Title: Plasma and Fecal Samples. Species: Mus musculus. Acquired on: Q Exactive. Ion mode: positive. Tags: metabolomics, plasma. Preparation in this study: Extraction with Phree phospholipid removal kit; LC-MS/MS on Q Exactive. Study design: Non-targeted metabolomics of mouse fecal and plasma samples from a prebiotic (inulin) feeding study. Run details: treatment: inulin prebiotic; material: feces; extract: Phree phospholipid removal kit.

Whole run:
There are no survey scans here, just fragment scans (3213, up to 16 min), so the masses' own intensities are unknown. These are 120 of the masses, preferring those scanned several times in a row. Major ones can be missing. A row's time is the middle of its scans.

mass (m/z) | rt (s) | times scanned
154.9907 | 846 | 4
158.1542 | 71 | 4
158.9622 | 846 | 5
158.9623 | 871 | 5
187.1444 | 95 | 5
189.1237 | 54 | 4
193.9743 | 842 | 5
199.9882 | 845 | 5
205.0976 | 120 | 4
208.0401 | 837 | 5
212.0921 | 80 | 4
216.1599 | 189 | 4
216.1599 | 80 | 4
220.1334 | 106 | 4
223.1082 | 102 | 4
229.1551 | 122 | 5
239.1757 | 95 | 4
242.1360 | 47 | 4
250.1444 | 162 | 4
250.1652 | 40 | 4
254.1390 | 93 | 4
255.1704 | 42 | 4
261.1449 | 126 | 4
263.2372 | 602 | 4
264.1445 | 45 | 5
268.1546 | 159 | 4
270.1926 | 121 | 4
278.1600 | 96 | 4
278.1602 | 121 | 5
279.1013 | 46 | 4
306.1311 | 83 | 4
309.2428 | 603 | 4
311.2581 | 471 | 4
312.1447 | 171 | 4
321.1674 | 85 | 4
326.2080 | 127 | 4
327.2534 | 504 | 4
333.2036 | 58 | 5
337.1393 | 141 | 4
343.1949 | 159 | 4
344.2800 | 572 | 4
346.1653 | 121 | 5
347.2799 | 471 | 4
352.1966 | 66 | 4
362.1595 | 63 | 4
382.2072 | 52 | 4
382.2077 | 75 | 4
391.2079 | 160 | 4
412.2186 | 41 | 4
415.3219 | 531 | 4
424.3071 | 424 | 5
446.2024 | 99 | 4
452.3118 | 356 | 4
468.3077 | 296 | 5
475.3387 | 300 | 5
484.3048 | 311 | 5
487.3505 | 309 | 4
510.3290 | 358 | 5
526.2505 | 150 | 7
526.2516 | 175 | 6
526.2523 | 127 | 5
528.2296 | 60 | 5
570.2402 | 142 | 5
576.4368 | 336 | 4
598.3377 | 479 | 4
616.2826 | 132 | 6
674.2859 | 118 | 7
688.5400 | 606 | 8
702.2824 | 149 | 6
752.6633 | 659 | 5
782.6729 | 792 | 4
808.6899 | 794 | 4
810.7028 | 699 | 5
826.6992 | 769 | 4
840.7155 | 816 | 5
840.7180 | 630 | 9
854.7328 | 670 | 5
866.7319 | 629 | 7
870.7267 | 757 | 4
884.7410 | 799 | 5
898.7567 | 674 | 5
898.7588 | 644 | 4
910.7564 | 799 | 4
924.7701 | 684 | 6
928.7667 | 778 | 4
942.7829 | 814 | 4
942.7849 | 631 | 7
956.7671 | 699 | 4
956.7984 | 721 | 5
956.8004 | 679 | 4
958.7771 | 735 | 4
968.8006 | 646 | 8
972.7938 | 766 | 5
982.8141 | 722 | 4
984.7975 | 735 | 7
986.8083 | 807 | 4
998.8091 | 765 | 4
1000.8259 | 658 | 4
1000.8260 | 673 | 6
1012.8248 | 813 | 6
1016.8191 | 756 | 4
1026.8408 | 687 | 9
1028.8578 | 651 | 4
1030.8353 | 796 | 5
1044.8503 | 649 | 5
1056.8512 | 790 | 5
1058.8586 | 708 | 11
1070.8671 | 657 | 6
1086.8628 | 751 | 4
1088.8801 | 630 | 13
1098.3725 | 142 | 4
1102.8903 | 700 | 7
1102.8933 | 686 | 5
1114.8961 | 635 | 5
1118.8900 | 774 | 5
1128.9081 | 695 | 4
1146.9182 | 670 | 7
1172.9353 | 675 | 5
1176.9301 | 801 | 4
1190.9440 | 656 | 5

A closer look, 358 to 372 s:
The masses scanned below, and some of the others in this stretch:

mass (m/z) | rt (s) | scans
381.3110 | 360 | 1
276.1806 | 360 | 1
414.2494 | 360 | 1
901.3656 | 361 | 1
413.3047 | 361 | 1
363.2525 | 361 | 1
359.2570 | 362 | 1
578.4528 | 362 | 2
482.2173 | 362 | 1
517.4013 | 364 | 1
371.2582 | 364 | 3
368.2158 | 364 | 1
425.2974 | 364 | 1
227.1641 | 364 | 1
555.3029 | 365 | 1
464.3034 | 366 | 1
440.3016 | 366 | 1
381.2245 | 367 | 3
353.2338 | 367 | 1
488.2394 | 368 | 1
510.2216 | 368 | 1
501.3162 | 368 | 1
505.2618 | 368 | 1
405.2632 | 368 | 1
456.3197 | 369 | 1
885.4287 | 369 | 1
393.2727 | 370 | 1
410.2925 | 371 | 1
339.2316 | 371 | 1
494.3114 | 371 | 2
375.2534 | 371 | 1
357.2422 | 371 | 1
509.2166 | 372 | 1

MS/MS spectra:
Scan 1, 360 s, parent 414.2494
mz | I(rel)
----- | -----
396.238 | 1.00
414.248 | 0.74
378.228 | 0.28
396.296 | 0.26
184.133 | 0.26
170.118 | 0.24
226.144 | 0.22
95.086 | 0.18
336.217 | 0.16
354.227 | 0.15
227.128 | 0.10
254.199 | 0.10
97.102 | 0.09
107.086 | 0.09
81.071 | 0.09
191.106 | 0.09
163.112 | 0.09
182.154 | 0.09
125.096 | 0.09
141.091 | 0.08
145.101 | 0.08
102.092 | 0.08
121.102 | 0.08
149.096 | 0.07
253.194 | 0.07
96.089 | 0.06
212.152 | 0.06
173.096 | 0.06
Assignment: Likely formula C21H35NO7 ([M+H]+, ion C21H36NO7+). This scan alone may not settle the call.
Annotated peaks:
- 414.248 precursor
- 396.238 C21H34NO6+
- 378.228 C21H32NO5+
- 354.227 C19H32NO5+
- 336.217 C19H30NO4+
- 227.128 C12H19O4+
- 226.144 C12H20NO3+
- 191.106 C12H15O2+
- 184.133 C10H18NO2+
- 182.154 C11H20NO+
- 173.096 C12H13O+
- 170.118 C9H16NO2+
- 163.112 C11H15O+
- 149.096 C10H13O+
- 145.101 C11H13+
- 141.091 C8H13O2+
- 125.096 C8H13O+
- 121.102 C9H13+
- 107.086 C8H11+
- 102.092 C5H12NO+
- 97.102 C7H13+
- 95.086 C7H11+
- 81.071 C6H9+

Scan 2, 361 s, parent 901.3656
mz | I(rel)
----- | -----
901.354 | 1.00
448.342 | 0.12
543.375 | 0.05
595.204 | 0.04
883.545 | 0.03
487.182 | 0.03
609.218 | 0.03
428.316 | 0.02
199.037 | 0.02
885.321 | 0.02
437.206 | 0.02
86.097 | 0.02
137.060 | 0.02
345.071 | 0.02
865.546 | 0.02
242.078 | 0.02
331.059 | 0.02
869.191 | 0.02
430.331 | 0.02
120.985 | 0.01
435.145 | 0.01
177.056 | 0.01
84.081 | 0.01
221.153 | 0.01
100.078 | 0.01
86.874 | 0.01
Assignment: By mass alone: 86.097 C5H12N+, 84.081 C5H10N+. No formula scored well. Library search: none.

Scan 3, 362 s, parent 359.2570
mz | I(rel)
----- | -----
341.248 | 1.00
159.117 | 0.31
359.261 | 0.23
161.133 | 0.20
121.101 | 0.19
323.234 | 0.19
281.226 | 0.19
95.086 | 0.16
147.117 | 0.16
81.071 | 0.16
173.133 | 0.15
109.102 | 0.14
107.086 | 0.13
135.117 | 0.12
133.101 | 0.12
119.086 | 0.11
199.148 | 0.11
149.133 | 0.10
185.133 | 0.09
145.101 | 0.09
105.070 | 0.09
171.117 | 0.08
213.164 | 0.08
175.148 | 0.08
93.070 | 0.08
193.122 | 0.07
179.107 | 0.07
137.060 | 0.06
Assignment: Ion formula C23H35O3+; adduct and structure open. Likely class: Steroids and steroid derivatives. This scan alone may not settle the call.
Annotated peaks:
- 359.261 precursor
- 341.248 C23H33O2+
- 281.226 C21H29+
- 213.164 C16H21+
- 199.148 C15H19+
- 193.122 C12H17O2+
- 185.133 C14H17+
- 179.107 C11H15O2+
- 175.148 C13H19+
- 173.133 C13H17+
- 171.117 C13H15+
- 161.133 C12H17+
- 159.117 C12H15+
- 149.133 C11H17+
- 147.117 C11H15+
- 145.101 C11H13+
- 137.060 C8H9O2+
- 135.117 C10H15+
- 133.101 C10H13+
- 121.101 C9H13+
- 119.086 C9H11+
- 109.102 C8H13+
- 107.086 C8H11+
- 105.070 C8H9+
- 95.086 C7H11+
- 93.070 C7H9+
- 81.071 C6H9+

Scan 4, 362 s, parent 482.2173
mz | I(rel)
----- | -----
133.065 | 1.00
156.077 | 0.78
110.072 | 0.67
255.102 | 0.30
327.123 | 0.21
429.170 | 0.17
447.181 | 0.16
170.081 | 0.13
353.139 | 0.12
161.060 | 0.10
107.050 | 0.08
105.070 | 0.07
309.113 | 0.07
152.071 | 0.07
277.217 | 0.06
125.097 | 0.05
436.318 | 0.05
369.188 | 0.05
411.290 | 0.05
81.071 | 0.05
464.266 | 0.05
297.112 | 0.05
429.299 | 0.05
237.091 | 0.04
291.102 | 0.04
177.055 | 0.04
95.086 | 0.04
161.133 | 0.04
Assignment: Likely formula C27H28O7 ([M+NH4]+, ion C27H32NO7+).
Annotated peaks:
- 447.181 C27H27O6+
- 429.170 C27H25O5+
- 353.139 C21H21O5+
- 327.123 C19H19O5+
- 309.113 C19H17O4+
- 297.112 C18H17O4+
- 291.102 C19H15O3+
- 255.102 C16H15O3+
- 237.091 C16H13O2+
- 177.055 C10H9O3+
- 170.081 C8H12NO3+
- 161.133 C12H17+
- 161.060 C10H9O2+
- 152.071 C8H10NO2+
- 133.065 C9H9O+
- 125.097 C8H13O+
- 107.050 C7H7O+
- 105.070 C8H9+
- 95.086 C7H11+
- 81.071 C6H9+

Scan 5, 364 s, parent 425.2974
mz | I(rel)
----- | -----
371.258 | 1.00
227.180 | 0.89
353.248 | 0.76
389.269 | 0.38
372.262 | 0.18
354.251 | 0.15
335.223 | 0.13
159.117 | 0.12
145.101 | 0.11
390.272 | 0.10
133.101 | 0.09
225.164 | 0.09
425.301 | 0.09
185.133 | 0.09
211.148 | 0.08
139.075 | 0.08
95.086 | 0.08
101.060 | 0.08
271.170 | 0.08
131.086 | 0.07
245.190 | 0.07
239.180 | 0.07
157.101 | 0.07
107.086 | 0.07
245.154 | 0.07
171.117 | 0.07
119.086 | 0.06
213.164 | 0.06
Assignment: By mass alone: 171.117 C13H15+, 159.117 C12H15+, 157.101 C12H13+, 145.101 C11H13+, 133.101 C10H13+, 131.086 C10H11+, 119.086 C9H11+, 107.086 C8H11+, 101.060 C5H9O2+, 95.086 C7H11+. No formula scored well. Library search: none.

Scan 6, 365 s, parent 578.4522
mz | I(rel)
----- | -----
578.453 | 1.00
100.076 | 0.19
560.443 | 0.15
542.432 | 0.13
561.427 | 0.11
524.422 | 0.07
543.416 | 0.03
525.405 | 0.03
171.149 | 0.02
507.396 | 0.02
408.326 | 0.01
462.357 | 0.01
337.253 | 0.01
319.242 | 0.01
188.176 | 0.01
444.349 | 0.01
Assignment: Likely formula C33H59N3O5 ([M+H]+, ion C33H60N3O5+). Likely class: Steroids and steroid derivatives.
Ranked candidates for C33H59N3O5 [M+H]+:
- CC(=O)NCCCCNCCCNC(=O)CCC(C)C1CCC2C3C(O)C(O)C4CC(O)CCC4(C)C3CCC12C 25%
- N-acetyl-spermidine-CA, CC(=O)NCCCCNCCCNC(=O)CCC(C)C1CCC2C3C(O)CC4CC(O)CCC4(C)C3CC(O)C12C 17%
- CC(=O)NCCCNCCCCNC(=O)CCC(C)C1CCC2C3C(O)CC4CC(O)CCC4(C)C3CC(O)C12C (in silico) 10%
- something else 48%
Annotated peaks:
- 578.453 precursor
- 561.427 C33H57N2O5+
- 560.443 C33H58N3O4+
- 543.416 C33H55N2O4+
- 542.432 C33H56N3O3+
- 525.405 C33H53N2O3+
- 524.422 C33H54N3O2+
- 507.396 C33H51N2O2+
- 462.357 C28H48NO4+
- 444.349 C28H46NO3+
- 188.176 C9H22N3O+
- 171.149 C9H19N2O+
- 100.076 C5H10NO+

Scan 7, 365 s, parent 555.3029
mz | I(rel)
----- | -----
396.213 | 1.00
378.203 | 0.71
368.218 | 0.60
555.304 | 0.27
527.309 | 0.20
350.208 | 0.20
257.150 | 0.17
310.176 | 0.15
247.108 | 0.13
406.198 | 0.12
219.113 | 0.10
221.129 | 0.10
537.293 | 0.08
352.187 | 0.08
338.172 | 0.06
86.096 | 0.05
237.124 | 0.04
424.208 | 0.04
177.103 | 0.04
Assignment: Neutral losses: CO to 527.309. Candidate ion formulas, none certain: C26H43N4O9+ 0.34. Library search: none.

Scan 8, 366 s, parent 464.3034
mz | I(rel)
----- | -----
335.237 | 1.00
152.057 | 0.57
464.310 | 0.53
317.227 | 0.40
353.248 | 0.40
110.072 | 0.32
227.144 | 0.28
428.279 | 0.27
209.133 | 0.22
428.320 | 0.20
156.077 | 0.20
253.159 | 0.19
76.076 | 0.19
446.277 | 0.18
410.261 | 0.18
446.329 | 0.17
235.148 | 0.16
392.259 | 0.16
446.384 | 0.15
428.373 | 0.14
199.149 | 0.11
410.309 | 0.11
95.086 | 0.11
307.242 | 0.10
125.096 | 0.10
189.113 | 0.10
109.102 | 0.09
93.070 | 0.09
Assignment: By mass alone: 156.077 C6H10N3O2+, 109.102 C8H13+, 95.086 C7H11+, 93.070 C7H9+, 76.076 C3H10NO+. No formula scored well. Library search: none.

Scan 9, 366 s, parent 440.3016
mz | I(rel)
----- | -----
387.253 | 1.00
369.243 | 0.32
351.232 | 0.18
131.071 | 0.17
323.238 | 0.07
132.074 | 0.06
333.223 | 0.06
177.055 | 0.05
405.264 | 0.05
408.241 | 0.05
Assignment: Likely formula C24H38O6 ([M+NH4]+, ion C24H42NO6+).
Ranked candidates for C24H38O6 [M+NH4]+:
- CC(CCC(=O)O)C1CCC2C3C(O)CC4CC(O)CCC4(C)C3C(=O)C(O)C12C 9%
- CC(CCC(=O)O)C1CCC2C3C(O)CC4CC(O)CCC4(C)C3CC(=O)OC12C 6%
- CC(CCC(=O)O)C1CCC2C3C(O)C(=O)C4CC(O)CCC4(C)C3CC(O)C12C 4%
- CC(CC(O)C(=O)O)C1CCC2C3C(O)CC4CC(=O)CCC4(C)C3CC(O)C12C (in silico) 3%
- CC(CCC(=O)O)C1CCC2C3C(O)CC4CC(O)CCC4(C)C3(O)CC(=O)C12C 3%
- something else 75%
Annotated peaks:
- 405.264 C24H37O5+
- 387.253 C24H35O4+
- 369.243 C24H33O3+
- 351.232 C24H31O2+
- 323.238 C23H31O+
- 177.055 C10H9O3+
- 131.071 C6H11O3+

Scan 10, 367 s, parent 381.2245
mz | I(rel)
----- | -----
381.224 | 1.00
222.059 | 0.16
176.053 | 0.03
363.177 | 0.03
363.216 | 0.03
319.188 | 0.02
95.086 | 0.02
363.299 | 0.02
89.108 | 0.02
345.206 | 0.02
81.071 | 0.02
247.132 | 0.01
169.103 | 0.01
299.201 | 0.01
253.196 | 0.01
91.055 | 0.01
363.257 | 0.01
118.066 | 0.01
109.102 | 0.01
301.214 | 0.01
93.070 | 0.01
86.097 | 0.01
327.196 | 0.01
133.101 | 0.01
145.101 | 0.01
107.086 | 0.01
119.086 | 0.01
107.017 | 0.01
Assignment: Best ion formula, uncertain: C19H34NaO6+. Another ion of the same compound would help confirm this.

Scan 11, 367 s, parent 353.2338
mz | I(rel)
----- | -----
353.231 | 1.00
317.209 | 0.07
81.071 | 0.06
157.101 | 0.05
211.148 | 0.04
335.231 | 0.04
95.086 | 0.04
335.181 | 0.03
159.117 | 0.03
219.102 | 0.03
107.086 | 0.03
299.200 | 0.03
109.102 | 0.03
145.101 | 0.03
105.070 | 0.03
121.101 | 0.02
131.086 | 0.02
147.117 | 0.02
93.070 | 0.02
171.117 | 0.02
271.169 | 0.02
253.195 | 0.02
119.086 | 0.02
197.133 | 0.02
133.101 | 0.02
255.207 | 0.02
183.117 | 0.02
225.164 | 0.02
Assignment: By mass alone: 159.117 C12H15+, 147.117 C11H15+, 145.101 C11H13+, 133.101 C10H13+, 131.086 C10H11+, 121.101 C9H13+, 119.086 C9H11+, 109.102 C8H13+, 107.086 C8H11+, 105.070 C8H9+, 95.086 C7H11+, 93.070 C7H9+, 81.071 C6H9+. No formula scored well. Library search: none.

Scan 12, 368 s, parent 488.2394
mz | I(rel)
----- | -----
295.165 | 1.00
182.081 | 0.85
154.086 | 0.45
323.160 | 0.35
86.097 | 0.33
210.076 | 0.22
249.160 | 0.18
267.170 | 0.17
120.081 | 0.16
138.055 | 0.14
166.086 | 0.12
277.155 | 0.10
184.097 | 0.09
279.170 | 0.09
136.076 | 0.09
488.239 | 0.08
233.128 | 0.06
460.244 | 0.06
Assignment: Candidate ion formulas, none certain: C25H34N3O7+ 0.73. If right, neutral C25H33N3O7, [M+H]+. Assuming C25H34N3O7+: fragment formulas: 460.244 C24H34N3O6+, 323.160 C16H23N2O5+, 295.165 C15H23N2O4+, 279.170 C15H23N2O3+, 277.155 C15H21N2O3+, 267.170 C14H23N2O3+, 249.160 C14H21N2O2+, 233.128 C13H17N2O2+, 210.076 C10H12NO4+, 184.097 C9H14NO3+, 182.081 C9H12NO3+, 166.086 C9H12NO2+, 154.086 C8H12NO2+, 138.055 C7H8NO2+, 136.076 C8H10NO+, 120.081 C8H10N+, 86.097 C5H12N+. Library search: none.

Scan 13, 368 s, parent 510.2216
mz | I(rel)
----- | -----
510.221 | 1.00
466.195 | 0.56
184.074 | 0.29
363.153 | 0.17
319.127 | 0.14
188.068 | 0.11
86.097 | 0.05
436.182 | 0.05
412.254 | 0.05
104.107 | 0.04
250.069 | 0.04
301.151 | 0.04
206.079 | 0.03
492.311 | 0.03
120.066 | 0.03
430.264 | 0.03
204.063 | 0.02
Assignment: By mass alone: 120.066 C4H10NO3+, 104.107 C5H14NO+, 86.097 C5H12N+. No formula scored well. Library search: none.

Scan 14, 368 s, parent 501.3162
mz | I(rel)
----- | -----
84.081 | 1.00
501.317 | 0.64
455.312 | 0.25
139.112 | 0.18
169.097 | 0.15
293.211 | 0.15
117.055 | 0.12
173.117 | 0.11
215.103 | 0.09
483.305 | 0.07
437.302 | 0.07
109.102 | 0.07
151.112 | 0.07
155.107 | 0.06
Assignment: Neutral losses: CH2O2 to 455.312. Candidate ion formulas, none certain: C25H45N2O8+ 0.82. If right, neutral C25H44N2O8, [M+H]+. Assuming C25H45N2O8+: assigned product ions: 483.305 C25H43N2O7+, 455.312 C24H43N2O6+, 437.302 C24H41N2O5+, 293.211 C18H29O3+, 215.103 C9H15N2O4+, 173.117 C9H17O3+, 169.097 C8H13N2O2+, 155.107 C9H15O2+, 151.112 C10H15O+, 139.112 C9H15O+, 117.055 C5H9O3+, 109.102 C8H13+, 84.081 C5H10N+. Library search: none.

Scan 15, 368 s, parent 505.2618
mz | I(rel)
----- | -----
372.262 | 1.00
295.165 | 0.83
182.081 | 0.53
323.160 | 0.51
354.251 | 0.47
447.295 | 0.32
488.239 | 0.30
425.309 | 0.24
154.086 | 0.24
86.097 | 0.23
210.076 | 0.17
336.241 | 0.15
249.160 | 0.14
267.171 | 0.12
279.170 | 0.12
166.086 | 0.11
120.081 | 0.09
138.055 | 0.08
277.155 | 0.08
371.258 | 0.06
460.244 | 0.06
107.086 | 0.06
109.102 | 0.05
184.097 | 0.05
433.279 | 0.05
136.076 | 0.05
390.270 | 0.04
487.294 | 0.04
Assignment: By mass alone: 120.081 C8H10N+, 109.102 C8H13+, 107.086 C8H11+, 86.097 C5H12N+. Possible markers: 86.097 (leucine or isoleucine immonium). No formula scored well. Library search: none.

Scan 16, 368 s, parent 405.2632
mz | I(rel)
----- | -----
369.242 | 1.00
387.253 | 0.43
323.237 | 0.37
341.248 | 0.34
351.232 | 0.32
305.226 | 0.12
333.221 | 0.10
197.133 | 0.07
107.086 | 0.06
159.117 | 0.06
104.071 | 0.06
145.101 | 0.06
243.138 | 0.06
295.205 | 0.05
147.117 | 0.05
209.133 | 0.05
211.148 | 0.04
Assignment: Elutes with scan 9, and the two masses fit one molecule, C24H38O6, as [M+NH4]+ there and [M+H-H2O]+ here. Without that clue: [M+H]+, C24H36O5, CC(CCC(=O)O)C1CCC2C3C(=O)CC4CC(O)CCC4(C)C3CC(=O)C12C, 3a-7,12-diketo-cholanic-acid [level 2].
Annotated peaks:
- 387.253 C24H35O4+
- 369.242 C24H33O3+
- 351.232 C24H31O2+
- 341.248 C23H33O2+
- 333.221 C24H29O+
- 323.237 C23H31O+
- 305.226 C23H29+
- 243.138 C16H19O2+
- 211.148 C16H19+
- 209.133 C16H17+
- 197.133 C15H17+
- 159.117 C12H15+
- 147.117 C11H15+
- 145.101 C11H13+
- 107.086 C8H11+

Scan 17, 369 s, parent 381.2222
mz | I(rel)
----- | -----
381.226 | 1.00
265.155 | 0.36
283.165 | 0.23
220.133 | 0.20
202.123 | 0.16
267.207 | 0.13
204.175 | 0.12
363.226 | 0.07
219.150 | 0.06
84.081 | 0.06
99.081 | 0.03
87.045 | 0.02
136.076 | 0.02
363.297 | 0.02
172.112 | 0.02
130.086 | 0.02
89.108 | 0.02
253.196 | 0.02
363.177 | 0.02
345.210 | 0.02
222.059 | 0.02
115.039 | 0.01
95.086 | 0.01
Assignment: By mass alone: 172.112 C12H14N+, 136.076 C8H10NO+, 130.086 C6H12NO2+, 99.081 C6H11O+, 89.108 C4H13N2+, 87.045 C4H7O2+, 84.081 C5H10N+. Possible markers: 84.081 (lysine or pipecolate immonium). No formula scored well. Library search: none.

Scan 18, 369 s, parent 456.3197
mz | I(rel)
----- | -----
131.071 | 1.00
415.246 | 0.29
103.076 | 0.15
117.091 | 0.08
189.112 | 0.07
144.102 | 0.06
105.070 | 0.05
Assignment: Best ion formula, uncertain: C21H46NO9+. This scan alone may not settle the call.
Ranked candidates for C21H42O9 [M+NH4]+:
- CC(O)COC(C)COC(C)COC(C)COC(C)COC(C)COC(C)C(=O)O (in silico) 12%
- CC(O)COC(C)COC(C)COC(C)COC(C)COC(C)COCCC(=O)O 3%
- something else 85%
Annotated peaks:
- 189.112 C9H17O4+
- 131.071 C6H11O3+
- 117.091 C6H13O2+
- 105.070 C8H9+
- 103.076 C5H11O2+

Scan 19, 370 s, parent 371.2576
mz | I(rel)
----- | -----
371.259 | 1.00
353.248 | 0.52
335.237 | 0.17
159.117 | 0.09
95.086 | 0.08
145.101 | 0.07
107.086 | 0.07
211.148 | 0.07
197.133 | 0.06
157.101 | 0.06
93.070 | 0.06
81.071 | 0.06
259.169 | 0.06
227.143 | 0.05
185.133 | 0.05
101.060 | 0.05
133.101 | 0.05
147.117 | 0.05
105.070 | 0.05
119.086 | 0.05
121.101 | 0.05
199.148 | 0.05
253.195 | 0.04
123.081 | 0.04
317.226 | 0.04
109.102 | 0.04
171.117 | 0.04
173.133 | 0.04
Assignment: Ion formula C24H35O3+; adduct and structure open. Likely class: Steroids and steroid derivatives. Possibly formed in the source.
Annotated peaks:
- 371.259 precursor
- 353.248 C24H33O2+
- 335.237 C24H31O+
- 317.226 C24H29+
- 259.169 C17H23O2+
- 253.195 C19H25+
- 227.143 C16H19O+
- 211.148 C16H19+
- 199.148 C15H19+
- 197.133 C15H17+
- 185.133 C14H17+
- 173.133 C13H17+
- 171.117 C13H15+
- 159.117 C12H15+
- 157.101 C12H13+
- 147.117 C11H15+
- 145.101 C11H13+
- 133.101 C10H13+
- 123.081 C8H11O+
- 121.101 C9H13+
- 119.086 C9H11+
- 109.102 C8H13+
- 107.086 C8H11+
- 105.070 C8H9+
- 101.060 C5H9O2+
- 95.086 C7H11+
- 93.070 C7H9+
- 81.071 C6H9+

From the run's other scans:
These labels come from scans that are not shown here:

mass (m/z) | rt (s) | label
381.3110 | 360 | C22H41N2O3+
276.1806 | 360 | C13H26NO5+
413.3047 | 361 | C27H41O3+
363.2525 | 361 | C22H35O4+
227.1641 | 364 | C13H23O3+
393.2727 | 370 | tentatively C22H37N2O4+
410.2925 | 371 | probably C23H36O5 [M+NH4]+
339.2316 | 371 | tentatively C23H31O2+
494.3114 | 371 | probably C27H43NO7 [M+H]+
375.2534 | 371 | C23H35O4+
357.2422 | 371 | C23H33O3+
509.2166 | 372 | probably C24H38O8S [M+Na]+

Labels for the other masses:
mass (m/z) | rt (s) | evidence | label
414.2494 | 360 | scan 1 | probably C21H35NO7 [M+H]+
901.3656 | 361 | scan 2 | unknown
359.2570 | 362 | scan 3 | probably C23H35O3+
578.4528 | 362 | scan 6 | probably C33H59N3O5 [M+H]+
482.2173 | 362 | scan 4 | probably C27H28O7 [M+NH4]+
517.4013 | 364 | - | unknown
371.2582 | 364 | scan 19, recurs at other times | C24H35O3+ (perhaps background, or a peak's tail)
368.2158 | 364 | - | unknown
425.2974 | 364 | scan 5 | unknown
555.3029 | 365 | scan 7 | unknown
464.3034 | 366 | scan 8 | unknown
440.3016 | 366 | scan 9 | probably C24H38O6 [M+NH4]+
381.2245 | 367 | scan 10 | tentatively C19H34NaO6+
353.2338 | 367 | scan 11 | unknown
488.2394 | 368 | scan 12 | unknown
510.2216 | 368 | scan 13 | unknown
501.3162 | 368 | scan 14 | unknown
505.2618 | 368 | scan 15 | unknown
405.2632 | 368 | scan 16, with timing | putatively 3a-7,12-diketo-cholanic-acid, C24H36O5 [M+H]+, though it may just be [M+H-H2O]+ of the molecule that gives 440.3016 (C24H38O6)
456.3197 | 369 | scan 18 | tentatively C21H46NO9+
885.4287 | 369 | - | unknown